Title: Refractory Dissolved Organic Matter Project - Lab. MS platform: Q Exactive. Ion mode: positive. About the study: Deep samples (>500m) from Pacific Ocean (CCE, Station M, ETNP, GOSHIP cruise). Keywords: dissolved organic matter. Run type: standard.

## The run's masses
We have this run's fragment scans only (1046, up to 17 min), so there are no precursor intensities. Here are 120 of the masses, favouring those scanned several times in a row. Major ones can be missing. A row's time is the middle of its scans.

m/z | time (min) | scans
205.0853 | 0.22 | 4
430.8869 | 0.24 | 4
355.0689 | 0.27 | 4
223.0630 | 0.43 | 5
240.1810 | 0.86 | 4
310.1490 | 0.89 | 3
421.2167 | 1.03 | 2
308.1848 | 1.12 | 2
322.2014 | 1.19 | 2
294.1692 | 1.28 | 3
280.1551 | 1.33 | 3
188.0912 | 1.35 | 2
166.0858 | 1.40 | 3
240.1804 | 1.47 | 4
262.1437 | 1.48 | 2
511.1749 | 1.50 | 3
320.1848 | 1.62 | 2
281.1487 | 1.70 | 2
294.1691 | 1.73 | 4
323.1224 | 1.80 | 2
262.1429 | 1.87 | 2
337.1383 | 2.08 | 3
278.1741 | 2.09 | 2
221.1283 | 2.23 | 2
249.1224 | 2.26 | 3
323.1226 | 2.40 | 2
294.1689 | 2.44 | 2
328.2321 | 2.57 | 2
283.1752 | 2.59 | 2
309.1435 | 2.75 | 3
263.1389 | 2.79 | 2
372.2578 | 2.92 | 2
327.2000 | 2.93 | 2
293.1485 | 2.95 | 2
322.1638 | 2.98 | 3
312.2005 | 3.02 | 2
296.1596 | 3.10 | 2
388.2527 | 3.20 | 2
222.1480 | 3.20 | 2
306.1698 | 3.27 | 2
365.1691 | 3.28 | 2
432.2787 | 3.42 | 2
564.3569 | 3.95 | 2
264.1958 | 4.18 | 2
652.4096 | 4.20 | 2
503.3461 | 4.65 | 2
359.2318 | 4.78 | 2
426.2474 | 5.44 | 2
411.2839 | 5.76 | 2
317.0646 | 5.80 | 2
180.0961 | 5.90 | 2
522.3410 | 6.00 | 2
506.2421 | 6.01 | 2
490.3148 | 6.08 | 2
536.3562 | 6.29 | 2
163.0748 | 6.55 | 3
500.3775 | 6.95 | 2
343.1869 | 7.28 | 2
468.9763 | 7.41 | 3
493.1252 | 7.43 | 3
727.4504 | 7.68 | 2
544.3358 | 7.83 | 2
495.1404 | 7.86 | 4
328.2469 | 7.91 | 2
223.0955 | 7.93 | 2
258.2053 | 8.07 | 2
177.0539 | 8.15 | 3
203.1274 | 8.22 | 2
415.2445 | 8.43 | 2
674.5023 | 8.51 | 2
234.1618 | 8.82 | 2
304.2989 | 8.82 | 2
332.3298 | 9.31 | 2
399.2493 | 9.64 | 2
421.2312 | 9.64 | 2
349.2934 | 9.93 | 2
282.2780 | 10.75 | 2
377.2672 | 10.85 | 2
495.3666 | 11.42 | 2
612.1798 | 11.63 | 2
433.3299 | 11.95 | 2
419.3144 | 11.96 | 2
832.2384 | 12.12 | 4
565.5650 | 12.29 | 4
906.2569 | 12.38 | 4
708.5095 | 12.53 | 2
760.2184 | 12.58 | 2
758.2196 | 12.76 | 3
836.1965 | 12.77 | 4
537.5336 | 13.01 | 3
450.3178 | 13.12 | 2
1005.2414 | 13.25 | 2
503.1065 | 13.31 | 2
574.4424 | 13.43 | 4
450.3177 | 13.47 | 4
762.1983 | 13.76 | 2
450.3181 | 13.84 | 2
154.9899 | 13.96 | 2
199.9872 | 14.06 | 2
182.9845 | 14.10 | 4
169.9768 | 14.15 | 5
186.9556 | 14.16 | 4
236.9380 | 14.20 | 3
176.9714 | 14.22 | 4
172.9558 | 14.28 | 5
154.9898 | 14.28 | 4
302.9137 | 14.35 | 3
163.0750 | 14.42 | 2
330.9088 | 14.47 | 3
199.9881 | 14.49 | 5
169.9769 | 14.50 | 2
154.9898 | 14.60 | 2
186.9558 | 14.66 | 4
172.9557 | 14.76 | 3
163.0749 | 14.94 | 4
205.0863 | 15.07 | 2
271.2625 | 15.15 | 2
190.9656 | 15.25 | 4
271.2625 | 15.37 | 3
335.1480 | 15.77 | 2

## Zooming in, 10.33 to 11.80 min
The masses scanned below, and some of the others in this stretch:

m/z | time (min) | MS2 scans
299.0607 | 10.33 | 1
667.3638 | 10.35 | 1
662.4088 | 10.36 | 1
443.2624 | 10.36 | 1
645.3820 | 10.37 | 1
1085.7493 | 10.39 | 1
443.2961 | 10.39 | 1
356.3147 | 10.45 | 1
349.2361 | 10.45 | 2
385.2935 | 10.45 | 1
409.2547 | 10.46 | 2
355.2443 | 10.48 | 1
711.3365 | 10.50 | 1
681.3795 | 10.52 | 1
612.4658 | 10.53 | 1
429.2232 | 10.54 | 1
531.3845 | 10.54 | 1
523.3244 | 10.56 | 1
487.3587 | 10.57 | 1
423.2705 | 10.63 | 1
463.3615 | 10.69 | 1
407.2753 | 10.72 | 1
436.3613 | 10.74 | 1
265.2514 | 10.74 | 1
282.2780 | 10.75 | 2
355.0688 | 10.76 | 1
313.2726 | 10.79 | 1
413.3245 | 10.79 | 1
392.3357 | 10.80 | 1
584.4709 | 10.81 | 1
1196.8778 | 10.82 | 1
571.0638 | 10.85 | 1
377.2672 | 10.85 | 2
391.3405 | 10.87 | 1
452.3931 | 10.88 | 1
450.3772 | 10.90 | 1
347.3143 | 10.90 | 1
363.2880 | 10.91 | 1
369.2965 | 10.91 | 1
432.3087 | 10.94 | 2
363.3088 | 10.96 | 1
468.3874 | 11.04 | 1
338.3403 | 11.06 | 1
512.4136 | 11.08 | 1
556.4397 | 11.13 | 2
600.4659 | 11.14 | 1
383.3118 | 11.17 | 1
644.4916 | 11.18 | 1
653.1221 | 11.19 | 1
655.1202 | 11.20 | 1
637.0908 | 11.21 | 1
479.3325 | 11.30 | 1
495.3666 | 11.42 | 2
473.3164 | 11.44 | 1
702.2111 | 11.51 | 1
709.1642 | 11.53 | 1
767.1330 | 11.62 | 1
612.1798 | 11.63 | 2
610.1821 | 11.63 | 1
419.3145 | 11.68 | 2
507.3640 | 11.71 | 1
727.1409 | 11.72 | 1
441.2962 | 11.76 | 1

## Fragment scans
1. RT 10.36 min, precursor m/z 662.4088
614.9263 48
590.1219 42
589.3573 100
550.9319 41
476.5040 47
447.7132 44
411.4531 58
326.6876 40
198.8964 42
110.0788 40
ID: Composition C33H60NO12+; not identified further. A better scan would help confirm this.

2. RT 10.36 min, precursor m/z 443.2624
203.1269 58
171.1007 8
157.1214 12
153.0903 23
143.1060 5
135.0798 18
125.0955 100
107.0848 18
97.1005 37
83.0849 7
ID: Ion C23H39O8+, likely [M+H]+ of C23H38O8; structure open. (p = 0.74).
Peak formulas, by exact mass:
- 83.0849 C6H11+
- 97.1005 C7H13+
- 107.0848 C8H11+
- 125.0955 C8H13O+
- 135.0798 C9H11O+
- 143.1060 C8H15O2+
- 153.0903 C9H13O2+
- 157.1214 C9H17O2+
- 171.1007 C9H15O3+
- 203.1269 C10H19O4+

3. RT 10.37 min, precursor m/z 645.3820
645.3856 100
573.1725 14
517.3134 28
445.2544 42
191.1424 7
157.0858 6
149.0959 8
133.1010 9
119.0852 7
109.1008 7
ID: Small ions: 149.0959 C10H13O+, 133.1010 C10H13+, 119.0852 C9H11+, 109.1008 C8H13+.

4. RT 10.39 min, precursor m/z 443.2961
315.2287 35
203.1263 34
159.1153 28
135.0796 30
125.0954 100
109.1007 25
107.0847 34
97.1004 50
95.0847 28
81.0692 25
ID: Tentative composition C22H44NaO7+. This ion alone may not settle the call. (p = 0.59).
Peak formulas, by exact mass:
- 81.0692 C6H9+
- 95.0847 C7H11+
- 97.1004 C7H13+
- 107.0847 C8H11+
- 109.1007 C8H13+
- 125.0954 C8H13O+
- 135.0796 C9H11O+
- 159.1153 C12H15+
- 203.1263 C10H19O4+

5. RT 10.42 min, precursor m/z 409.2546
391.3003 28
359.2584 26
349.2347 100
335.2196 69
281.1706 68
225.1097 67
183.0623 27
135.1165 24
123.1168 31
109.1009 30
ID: Tentative composition C21H38NaO6+. This ion alone may not settle the call. (p = 0.78).
Peak formulas, by exact mass:
- 109.1009 C8H13+
- 123.1168 C9H15+
- 135.1165 C10H15+
- 183.0623 C7H12NaO4+
- 281.1706 C14H26NaO4+
- 335.2196 C20H31O4+
- 349.2347 C21H33O4+

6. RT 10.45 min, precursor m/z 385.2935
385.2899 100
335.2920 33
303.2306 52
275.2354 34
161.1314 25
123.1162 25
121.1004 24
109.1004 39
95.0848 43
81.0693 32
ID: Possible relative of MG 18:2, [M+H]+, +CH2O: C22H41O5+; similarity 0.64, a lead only. Tentative formulas, best first: C22H41O5+, score 0.79. If right, neutral C22H40O5, [M+H]+. If C22H41O5+: fragment formulas: 303.2306 C20H31O2+, 275.2354 C19H31O+, 161.1314 C12H17+, 123.1162 C9H15+, 121.1004 C9H13+, 109.1004 C8H13+, 95.0848 C7H11+, 81.0693 C6H9+.

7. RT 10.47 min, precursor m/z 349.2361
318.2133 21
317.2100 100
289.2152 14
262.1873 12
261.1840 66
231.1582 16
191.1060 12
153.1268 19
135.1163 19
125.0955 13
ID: Ion C21H33O4+, likely [M+H]+ of C21H32O4; structure open. (p = 0.88).
Peak formulas, by exact mass:
- 125.0955 C8H13O+
- 135.1163 C10H15+
- 153.1268 C10H17O+
- 191.1060 C12H15O2+
- 231.1582 C12H23O4+
- 261.1840 C17H25O2+ (loss of C4H8O2)
- 289.2152 C19H29O2+ (loss of C2H4O2)
- 317.2100 C20H29O3+ (loss of CH4O)

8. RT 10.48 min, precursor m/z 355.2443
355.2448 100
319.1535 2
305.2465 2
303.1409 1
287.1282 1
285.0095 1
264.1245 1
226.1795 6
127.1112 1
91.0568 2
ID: Composition C18H36NaO5+; not identified further. This ion alone may not settle the call.

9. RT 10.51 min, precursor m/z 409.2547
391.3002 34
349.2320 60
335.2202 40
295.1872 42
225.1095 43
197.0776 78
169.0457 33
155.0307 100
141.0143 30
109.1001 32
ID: Tentative formulas, best first: C21H36F3O4+, score 0.11. Precursor loses C2H4O2 to 349.2320. Small ions: 109.1001 C8H13+.

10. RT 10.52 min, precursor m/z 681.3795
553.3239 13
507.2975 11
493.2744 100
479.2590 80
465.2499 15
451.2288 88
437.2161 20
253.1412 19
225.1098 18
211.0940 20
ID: No confident match or formula.

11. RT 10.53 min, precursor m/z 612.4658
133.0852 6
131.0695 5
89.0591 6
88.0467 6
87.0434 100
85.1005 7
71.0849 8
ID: [M+NH4]+ of C31H62O10; a weak lead is CCCCCCCCCCCCCOCCOCCOCCOCCOCCOCCOCCOCCOC(C)=O or something close to it. (p = 0.57). Class: Carboxylic acids and derivatives.
Peak formulas, by exact mass:
- 71.0849 C5H11+
- 85.1005 C6H13+
- 87.0434 C4H7O2+
- 89.0591 C4H9O2+
- 131.0695 C6H11O3+
- 133.0852 C6H13O3+

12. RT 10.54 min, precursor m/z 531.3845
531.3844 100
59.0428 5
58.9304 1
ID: Composition C27H56NaO8+; not identified further. This ion alone may not settle the call.

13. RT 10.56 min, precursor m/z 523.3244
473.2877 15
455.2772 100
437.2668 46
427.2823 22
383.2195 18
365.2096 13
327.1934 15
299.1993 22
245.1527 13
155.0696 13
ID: Ion C29H47O8+, likely [M+H]+ of C29H46O8; structure open. (p = 0.88).
Peak formulas, by exact mass:
- 155.0696 C8H11O3+
- 245.1527 C16H21O2+
- 299.1993 C20H27O2+
- 427.2823 C27H39O4+
- 437.2668 C28H37O4+
- 455.2772 C28H39O5+
- 473.2877 C28H41O6+

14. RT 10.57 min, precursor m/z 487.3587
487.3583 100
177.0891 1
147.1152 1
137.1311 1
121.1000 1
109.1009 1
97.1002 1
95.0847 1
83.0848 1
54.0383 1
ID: Ion C25H52NaO7+, likely [M+Na]+ of C25H52O7; structure open. This ion alone may not settle the call. (p = 0.88).
Peak formulas, by exact mass:
- 83.0848 C6H11+
- 95.0847 C7H11+
- 97.1002 C7H13+
- 109.1009 C8H13+
- 121.1000 C9H13+
- 137.1311 C10H17+
- 147.1152 C11H15+
- 177.0891 C11H13O2+
- 487.3583 precursor

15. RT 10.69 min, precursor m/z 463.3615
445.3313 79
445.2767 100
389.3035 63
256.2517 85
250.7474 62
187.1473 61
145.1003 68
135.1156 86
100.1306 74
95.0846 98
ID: Tentative composition C25H51O7+. A better scan would help confirm this.

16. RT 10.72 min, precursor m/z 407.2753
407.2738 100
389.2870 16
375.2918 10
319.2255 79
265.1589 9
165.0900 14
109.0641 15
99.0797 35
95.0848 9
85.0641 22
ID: Tentative formulas, best first: C22H40NaO5+, score 0.09. Small ions: 109.0641 C7H9O+, 99.0797 C6H11O+, 95.0848 C7H11+, 85.0641 C5H9O+.

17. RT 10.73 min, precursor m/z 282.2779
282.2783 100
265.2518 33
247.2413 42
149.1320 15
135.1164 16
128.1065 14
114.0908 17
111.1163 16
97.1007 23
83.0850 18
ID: Tentatively the lipid FA 18:1 amide (C18H35NO, [M+H]+). (p = 0.51).
Peak formulas, by exact mass:
- 83.0850 C6H11+
- 97.1007 C7H13+
- 111.1163 C8H15+
- 114.0908 C6H12NO+
- 128.1065 C7H14NO+
- 135.1164 C10H15+
- 149.1320 C11H17+
- 247.2413 C18H31+ (loss of H2O + NH3)
- 265.2518 C18H33O+ (loss of NH3)
- 282.2783 precursor

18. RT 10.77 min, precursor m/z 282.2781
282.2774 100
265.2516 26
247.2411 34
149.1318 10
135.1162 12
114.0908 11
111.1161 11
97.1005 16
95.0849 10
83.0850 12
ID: Tentatively the lipid FA 18:1 amide (C18H35NO, [M+H]+). (p = 0.51).
Peak formulas, by exact mass:
- 83.0850 C6H11+
- 95.0849 C7H11+
- 97.1005 C7H13+
- 111.1161 C8H15+
- 114.0908 C6H12NO+
- 135.1162 C10H15+
- 149.1318 C11H17+
- 247.2411 C18H31+ (loss of H2O + NH3)
- 265.2516 C18H33O+ (loss of NH3)
- 282.2774 precursor

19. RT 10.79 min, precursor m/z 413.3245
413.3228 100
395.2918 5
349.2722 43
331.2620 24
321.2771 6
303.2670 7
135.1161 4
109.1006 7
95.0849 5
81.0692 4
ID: Tentative formulas, best first: C24H45O5+, score 0.90. If right, neutral C24H44O5, [M+H]+. If C24H45O5+: peaks explained: 349.2722 C22H37O3+, 331.2620 C22H35O2+, 321.2771 C21H37O2+, 303.2670 C21H35O+, 135.1161 C10H15+, 109.1006 C8H13+, 95.0849 C7H11+, 81.0692 C6H9+.

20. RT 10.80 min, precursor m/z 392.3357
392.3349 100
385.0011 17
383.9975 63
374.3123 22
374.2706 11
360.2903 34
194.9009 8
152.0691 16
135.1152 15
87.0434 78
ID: Composition C21H46NO5+; not identified further. A better scan would help confirm this.

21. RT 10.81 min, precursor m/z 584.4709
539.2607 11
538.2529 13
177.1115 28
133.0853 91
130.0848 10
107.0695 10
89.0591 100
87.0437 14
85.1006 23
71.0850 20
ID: [M+NH4]+ of C30H62O9; a weak lead is CCCCCCCCCCCCCCOCCOCCOCCOCCOCCOCCOCCOCCO or something close to it. (p = 0.58). Class: Organooxygen compounds.
Peak formulas, by exact mass:
- 71.0850 C5H11+
- 85.1006 C6H13+
- 87.0437 C4H7O2+
- 89.0591 C4H9O2+
- 107.0695 C4H11O3+
- 133.0853 C6H13O3+
- 177.1115 C8H17O4+

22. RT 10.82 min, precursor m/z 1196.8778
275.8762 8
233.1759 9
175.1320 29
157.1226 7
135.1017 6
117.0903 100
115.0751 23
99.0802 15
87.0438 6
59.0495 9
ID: Ion C60H126NO21+, likely [M+NH4]+ of C60H122O21; structure open. (p = 0.77).
Peak formulas, by exact mass:
- 59.0495 C3H7O+
- 87.0438 C4H7O2+
- 99.0802 C6H11O+
- 115.0751 C6H11O2+
- 117.0903 C6H13O2+
- 135.1017 C6H15O3+
- 175.1320 C9H19O3+
Ranked candidates for C60H122O21 [M+NH4]+:
- CC(O)COC(C)COC(C)COC(C)COC(C)COC(C)COC(C)COC(C)COC(C)COC(C)COC(C)COC(C)COC(C)COC(C)COC(C)COC(C)COC(C)COC(C)COC(C)COC(C)CO, p=48%
- something else, p=52%

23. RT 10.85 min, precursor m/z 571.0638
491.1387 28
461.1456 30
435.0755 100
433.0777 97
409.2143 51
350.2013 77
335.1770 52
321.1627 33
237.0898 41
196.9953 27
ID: Not annotated.

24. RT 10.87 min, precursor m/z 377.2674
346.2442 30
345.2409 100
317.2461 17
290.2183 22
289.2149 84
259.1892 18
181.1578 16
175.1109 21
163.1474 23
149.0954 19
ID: Ion C23H37O4+, likely [M+H]+ of C23H36O4; structure open. (p = 0.81).
Peak formulas, by exact mass:
- 149.0954 C10H13O+
- 163.1474 C12H19+
- 175.1109 C12H15O+
- 181.1578 C12H21O+
- 259.1892 C14H27O4+
- 289.2149 C19H29O2+ (loss of C4H8O2)
- 317.2461 C21H33O2+ (loss of C2H4O2)
- 345.2409 C22H33O3+ (loss of CH4O)

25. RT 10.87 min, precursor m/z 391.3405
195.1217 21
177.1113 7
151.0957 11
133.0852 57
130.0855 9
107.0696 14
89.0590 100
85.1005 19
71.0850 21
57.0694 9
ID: [M+H]+ of C22H46O5; a weak lead is 2-[2-[2-(2-tetradecoxyethoxy)ethoxy]ethoxy]ethanol, CCCCCCCCCCCCCCOCCOCCOCCOCCO or something close to it. (p = 0.64). Class: Organooxygen compounds.
Peak formulas, by exact mass:
- 57.0694 C4H9+
- 71.0850 C5H11+
- 85.1005 C6H13+
- 107.0696 C4H11O3+
- 151.0957 C6H15O4+
- 195.1217 C8H19O5+

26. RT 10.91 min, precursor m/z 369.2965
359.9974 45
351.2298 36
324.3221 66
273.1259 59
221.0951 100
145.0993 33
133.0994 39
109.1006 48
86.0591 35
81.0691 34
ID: Tentative composition C20H42NaO4+. This ion alone may not settle the call.

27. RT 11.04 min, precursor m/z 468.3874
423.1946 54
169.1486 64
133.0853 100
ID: Ion C24H54NO7+, likely [M+NH4]+ of C24H50O7; structure open.

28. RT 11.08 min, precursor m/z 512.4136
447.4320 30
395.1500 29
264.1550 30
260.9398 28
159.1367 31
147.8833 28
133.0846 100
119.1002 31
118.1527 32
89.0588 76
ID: Tentative composition C26H58NO8+. (p = 0.63).
Peak formulas, by exact mass:
- 89.0588 C4H9O2+
- 133.0846 C6H13O3+
- 159.1367 C9H19O2+
Ranked candidates for C26H54O8 [M+NH4]+:
- Dodecylheptaglycol, CCCCCCCCCCCCOCCOCCOCCOCCOCCOCCOCCO, p=33%
- something else, p=67%

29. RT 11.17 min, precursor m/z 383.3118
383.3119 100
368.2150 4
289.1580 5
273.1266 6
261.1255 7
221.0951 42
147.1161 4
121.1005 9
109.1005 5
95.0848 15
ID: Tentative composition C21H44NaO4+. Possibly formed in the source.

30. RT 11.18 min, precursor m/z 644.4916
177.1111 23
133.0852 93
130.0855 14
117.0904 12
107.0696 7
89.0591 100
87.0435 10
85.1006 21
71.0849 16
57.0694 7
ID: [M+NH4]+ of C32H66O11; a weak lead is CCCCCCCCCCCCOCCOCCOCCOCCOCCOCCOCCOCCOCCOCCO or something close to it. (p = 0.52). Class: Organooxygen compounds.
Peak formulas, by exact mass:
- 57.0694 C4H9+
- 71.0849 C5H11+
- 85.1006 C6H13+
- 87.0435 C4H7O2+
- 89.0591 C4H9O2+
- 107.0696 C4H11O3+
- 117.0904 C6H13O2+
- 133.0852 C6H13O3+
- 177.1111 C8H17O4+
Ranked candidates for C32H66O11 [M+NH4]+:
- CCCCCCCCCCCCOCCOCCOCCOCCOCCOCCOCCOCCOCCOCCO, p=32%
- something else, p=68%

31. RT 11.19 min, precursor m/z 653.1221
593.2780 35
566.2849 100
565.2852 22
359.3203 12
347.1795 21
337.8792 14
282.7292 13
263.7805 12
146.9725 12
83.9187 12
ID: Likely siloxane background ion. A better scan would help confirm this. (p = 0.93)

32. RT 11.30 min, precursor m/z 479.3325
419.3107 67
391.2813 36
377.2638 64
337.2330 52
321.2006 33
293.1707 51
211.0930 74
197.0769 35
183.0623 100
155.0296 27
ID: Tentative composition C26H48NaO6+. A better scan would help confirm this. (p = 0.82).
Peak formulas, by exact mass:
- 183.0623 C7H12NaO4+
- 197.0769 C8H14NaO4+
- 211.0930 C9H16NaO4+
- 293.1707 C15H26NaO4+
- 321.2006 C17H30NaO4+
- 337.2330 C18H34NaO4+
- 377.2638 C21H38NaO4+
- 391.2813 C24H39O4+
- 419.3107 C24H44NaO4+ (loss of C2H4O2)

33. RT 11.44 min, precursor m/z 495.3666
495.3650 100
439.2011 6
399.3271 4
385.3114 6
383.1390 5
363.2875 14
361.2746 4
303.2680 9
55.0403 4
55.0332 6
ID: Tentative composition C29H51O6+.

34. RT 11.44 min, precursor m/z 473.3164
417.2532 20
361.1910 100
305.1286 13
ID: Tentative composition C29H46O3P+. (p = 0.72). Class: Benzene and substituted derivatives.
Peak formulas, by exact mass:
- 305.1286 C17H22O3P+
- 361.1910 C21H30O3P+
- 417.2532 C25H38O3P+ (loss of C4H8)

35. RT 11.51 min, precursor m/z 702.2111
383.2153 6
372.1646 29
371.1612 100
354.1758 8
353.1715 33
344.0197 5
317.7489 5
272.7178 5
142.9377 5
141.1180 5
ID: Likely siloxane background ion. A better scan would help confirm this. (p = 0.93)

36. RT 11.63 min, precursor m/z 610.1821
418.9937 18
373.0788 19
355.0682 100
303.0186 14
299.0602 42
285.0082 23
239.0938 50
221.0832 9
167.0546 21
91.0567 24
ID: Likely siloxane background ion. (p = 0.95)

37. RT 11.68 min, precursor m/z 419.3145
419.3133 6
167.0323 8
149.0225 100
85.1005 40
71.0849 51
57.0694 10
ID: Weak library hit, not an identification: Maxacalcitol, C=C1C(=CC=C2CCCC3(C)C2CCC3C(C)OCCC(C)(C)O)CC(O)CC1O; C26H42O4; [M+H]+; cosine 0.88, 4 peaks. Tentative formulas, best first: C26H43O4+, score 0.88. If C26H43O4+: peaks explained: 167.0323 C8H7O4+, 149.0225 C8H5O3+, 85.1005 C6H13+, 71.0849 C5H11+, 57.0694 C4H9+.

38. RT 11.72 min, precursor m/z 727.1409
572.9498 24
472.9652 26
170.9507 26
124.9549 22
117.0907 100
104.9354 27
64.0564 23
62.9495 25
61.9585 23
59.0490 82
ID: Likely siloxane background ion. A better scan would help confirm this. (p = 0.93)

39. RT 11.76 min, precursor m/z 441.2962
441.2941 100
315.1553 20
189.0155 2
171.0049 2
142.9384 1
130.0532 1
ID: [M+Na]+ of C26H42O4; a weak lead is Diisononyl phthalate, CC(C)CCCCCCOC(=O)c1ccccc1C(=O)OCCCCCCC(C)C or something close to it. (p = 0.69). Class: Benzene and substituted derivatives. A better scan would help confirm this.
Peak formulas, by exact mass:
- 189.0155 C8H6NaO4+
- 315.1553 C17H24NaO4+
- 441.2941 precursor
Ranked candidates for C26H42O4 [M+Na]+:
- Diisononyl phthalate, CC(C)CCCCCCOC(=O)c1ccccc1C(=O)OCCCCCCC(C)C, p=46%
- Bis(3,5,5-trimethylhexyl) phthalate, CC(CCOC(=O)c1ccccc1C(=O)OCCC(C)CC(C)(C)C)CC(C)(C)C, p=11%
- bis(2,4-dimethylheptyl) benzene-1,2-dicarboxylate, CCCC(C)CC(C)COC(=O)c1ccccc1C(=O)OCC(C)CC(C)CCC, p=7%
- Dinonyl phthalate, CCCCCCCCCOC(=O)c1ccccc1C(=O)OCCCCCCCCC, p=5%
- Di(2,6-dimethyl-4-heptyl) phthalate, CC(C)CC(CC(C)C)OC(=O)c1ccccc1C(=O)OC(CC(C)C)CC(C)C, p=4%
- something else, p=27%

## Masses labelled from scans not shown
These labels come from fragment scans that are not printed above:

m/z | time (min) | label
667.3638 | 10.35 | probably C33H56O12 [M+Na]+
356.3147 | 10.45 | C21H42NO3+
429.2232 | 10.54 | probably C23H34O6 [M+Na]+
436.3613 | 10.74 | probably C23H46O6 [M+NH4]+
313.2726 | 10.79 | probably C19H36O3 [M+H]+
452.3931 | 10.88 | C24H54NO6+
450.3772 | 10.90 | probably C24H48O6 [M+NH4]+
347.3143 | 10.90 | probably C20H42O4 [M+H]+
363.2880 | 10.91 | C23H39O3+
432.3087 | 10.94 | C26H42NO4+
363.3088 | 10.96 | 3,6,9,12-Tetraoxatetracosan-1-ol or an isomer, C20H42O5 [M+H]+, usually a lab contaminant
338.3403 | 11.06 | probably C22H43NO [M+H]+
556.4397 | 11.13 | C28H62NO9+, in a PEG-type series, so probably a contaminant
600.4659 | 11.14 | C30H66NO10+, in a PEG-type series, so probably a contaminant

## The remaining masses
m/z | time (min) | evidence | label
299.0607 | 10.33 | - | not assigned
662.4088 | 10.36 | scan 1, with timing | probably [M+NH4]+ of the molecule that gives 667.3638 (C33H56O12)
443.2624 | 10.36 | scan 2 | probably C23H38O8 [M+H]+
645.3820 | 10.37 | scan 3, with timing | probably [M+H]+ of the molecule that gives 667.3638 (C33H56O12)
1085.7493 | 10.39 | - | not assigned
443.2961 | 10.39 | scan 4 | tentatively C22H44NaO7+
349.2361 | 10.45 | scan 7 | probably C21H32O4 [M+H]+
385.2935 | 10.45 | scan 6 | not assigned
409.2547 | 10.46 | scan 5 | tentatively C21H38NaO6+
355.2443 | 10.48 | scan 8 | probably C18H36NaO5+
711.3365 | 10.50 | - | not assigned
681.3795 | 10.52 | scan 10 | not assigned
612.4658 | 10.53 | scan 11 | tentatively CCCCCCCCCCCCCOCCOCCOCCOCCOCCOCCOCCOCCOC(C)=O or an isomer, C31H62O10 [M+NH4]+, usually a lab contaminant
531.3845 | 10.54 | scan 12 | probably C27H56NaO8+
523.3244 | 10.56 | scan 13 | probably C29H46O8 [M+H]+
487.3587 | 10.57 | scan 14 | probably C25H52O7 [M+Na]+
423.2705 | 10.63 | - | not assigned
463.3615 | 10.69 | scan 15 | tentatively C25H51O7+
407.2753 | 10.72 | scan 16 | not assigned
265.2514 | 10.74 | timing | probably [M+H-NH3]+ of the molecule that gives 282.2780 (tentatively FA 18:1 amide), usually a lab contaminant
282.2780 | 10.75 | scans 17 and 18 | tentatively FA 18:1 amide, C18H35NO [M+H]+, usually a lab contaminant
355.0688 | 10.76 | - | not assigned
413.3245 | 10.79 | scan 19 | not assigned
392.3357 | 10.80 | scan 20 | probably C21H46NO5+
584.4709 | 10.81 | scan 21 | tentatively CCCCCCCCCCCCCCOCCOCCOCCOCCOCCOCCOCCOCCO or an isomer, C30H62O9 [M+NH4]+, usually a lab contaminant
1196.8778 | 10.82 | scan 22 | probably C60H122O21 [M+NH4]+
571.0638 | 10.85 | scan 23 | not assigned
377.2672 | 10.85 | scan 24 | probably C23H36O4 [M+H]+
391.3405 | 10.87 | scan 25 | tentatively 2-[2-[2-(2-tetradecoxyethoxy)ethoxy]ethoxy]ethanol or an isomer, C22H46O5 [M+H]+, usually a lab contaminant
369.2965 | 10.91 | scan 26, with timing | probably [M+Na]+ of the molecule that gives 347.3143 (C20H42O4)
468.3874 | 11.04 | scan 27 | probably C24H50O7 [M+NH4]+, in a PEG-type series, so probably a contaminant
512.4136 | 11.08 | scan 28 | tentatively C26H58NO8+, in a PEG-type series, so probably a contaminant
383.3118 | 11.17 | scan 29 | tentatively C21H44NaO4+
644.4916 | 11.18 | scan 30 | tentatively CCCCCCCCCCCCOCCOCCOCCOCCOCCOCCOCCOCCOCCOCCO or an isomer, C32H66O11 [M+NH4]+, usually a lab contaminant
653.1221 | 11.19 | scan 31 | probably a siloxane background ion
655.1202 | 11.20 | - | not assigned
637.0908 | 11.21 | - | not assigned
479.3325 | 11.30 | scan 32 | tentatively C26H48NaO6+
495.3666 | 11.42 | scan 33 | tentatively C29H51O6+
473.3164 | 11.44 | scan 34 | tentatively C29H46O3P+
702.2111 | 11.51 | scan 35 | probably a siloxane background ion
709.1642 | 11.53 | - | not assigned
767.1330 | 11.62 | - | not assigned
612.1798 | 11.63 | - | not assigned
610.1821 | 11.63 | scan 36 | probably a siloxane background ion
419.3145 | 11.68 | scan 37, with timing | probably [M+H]+ of the molecule that gives 441.2962 (tentatively Diisononyl phthalate or an isomer), usually a lab contaminant
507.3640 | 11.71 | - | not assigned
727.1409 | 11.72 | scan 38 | probably a siloxane background ion
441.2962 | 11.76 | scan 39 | tentatively Diisononyl phthalate or an isomer, C26H42O4 [M+Na]+, usually a lab contaminant

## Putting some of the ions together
- At 10.35 min, 3 masses probably come from one molecule, C33H56O12: 667.3638 [M+Na]+, 645.3820 [M+H]+ and 662.4088 [M+NH4]+.
- At 10.75 min, 2 masses probably come from one molecule, tentatively FA 18:1 amide (C18H35NO), usually a lab contaminant: 282.2780 [M+H]+ and 265.2514 [M+H-NH3]+.
- At 10.90 min, 2 masses probably come from one molecule, C20H42O4: 347.3143 [M+H]+ and 369.2965 [M+Na]+.
- At 11.76 min, 2 masses probably come from one molecule, tentatively Diisononyl phthalate or an isomer (C26H42O4), usually a lab contaminant: 441.2962 [M+Na]+ and 419.3145 [M+H]+.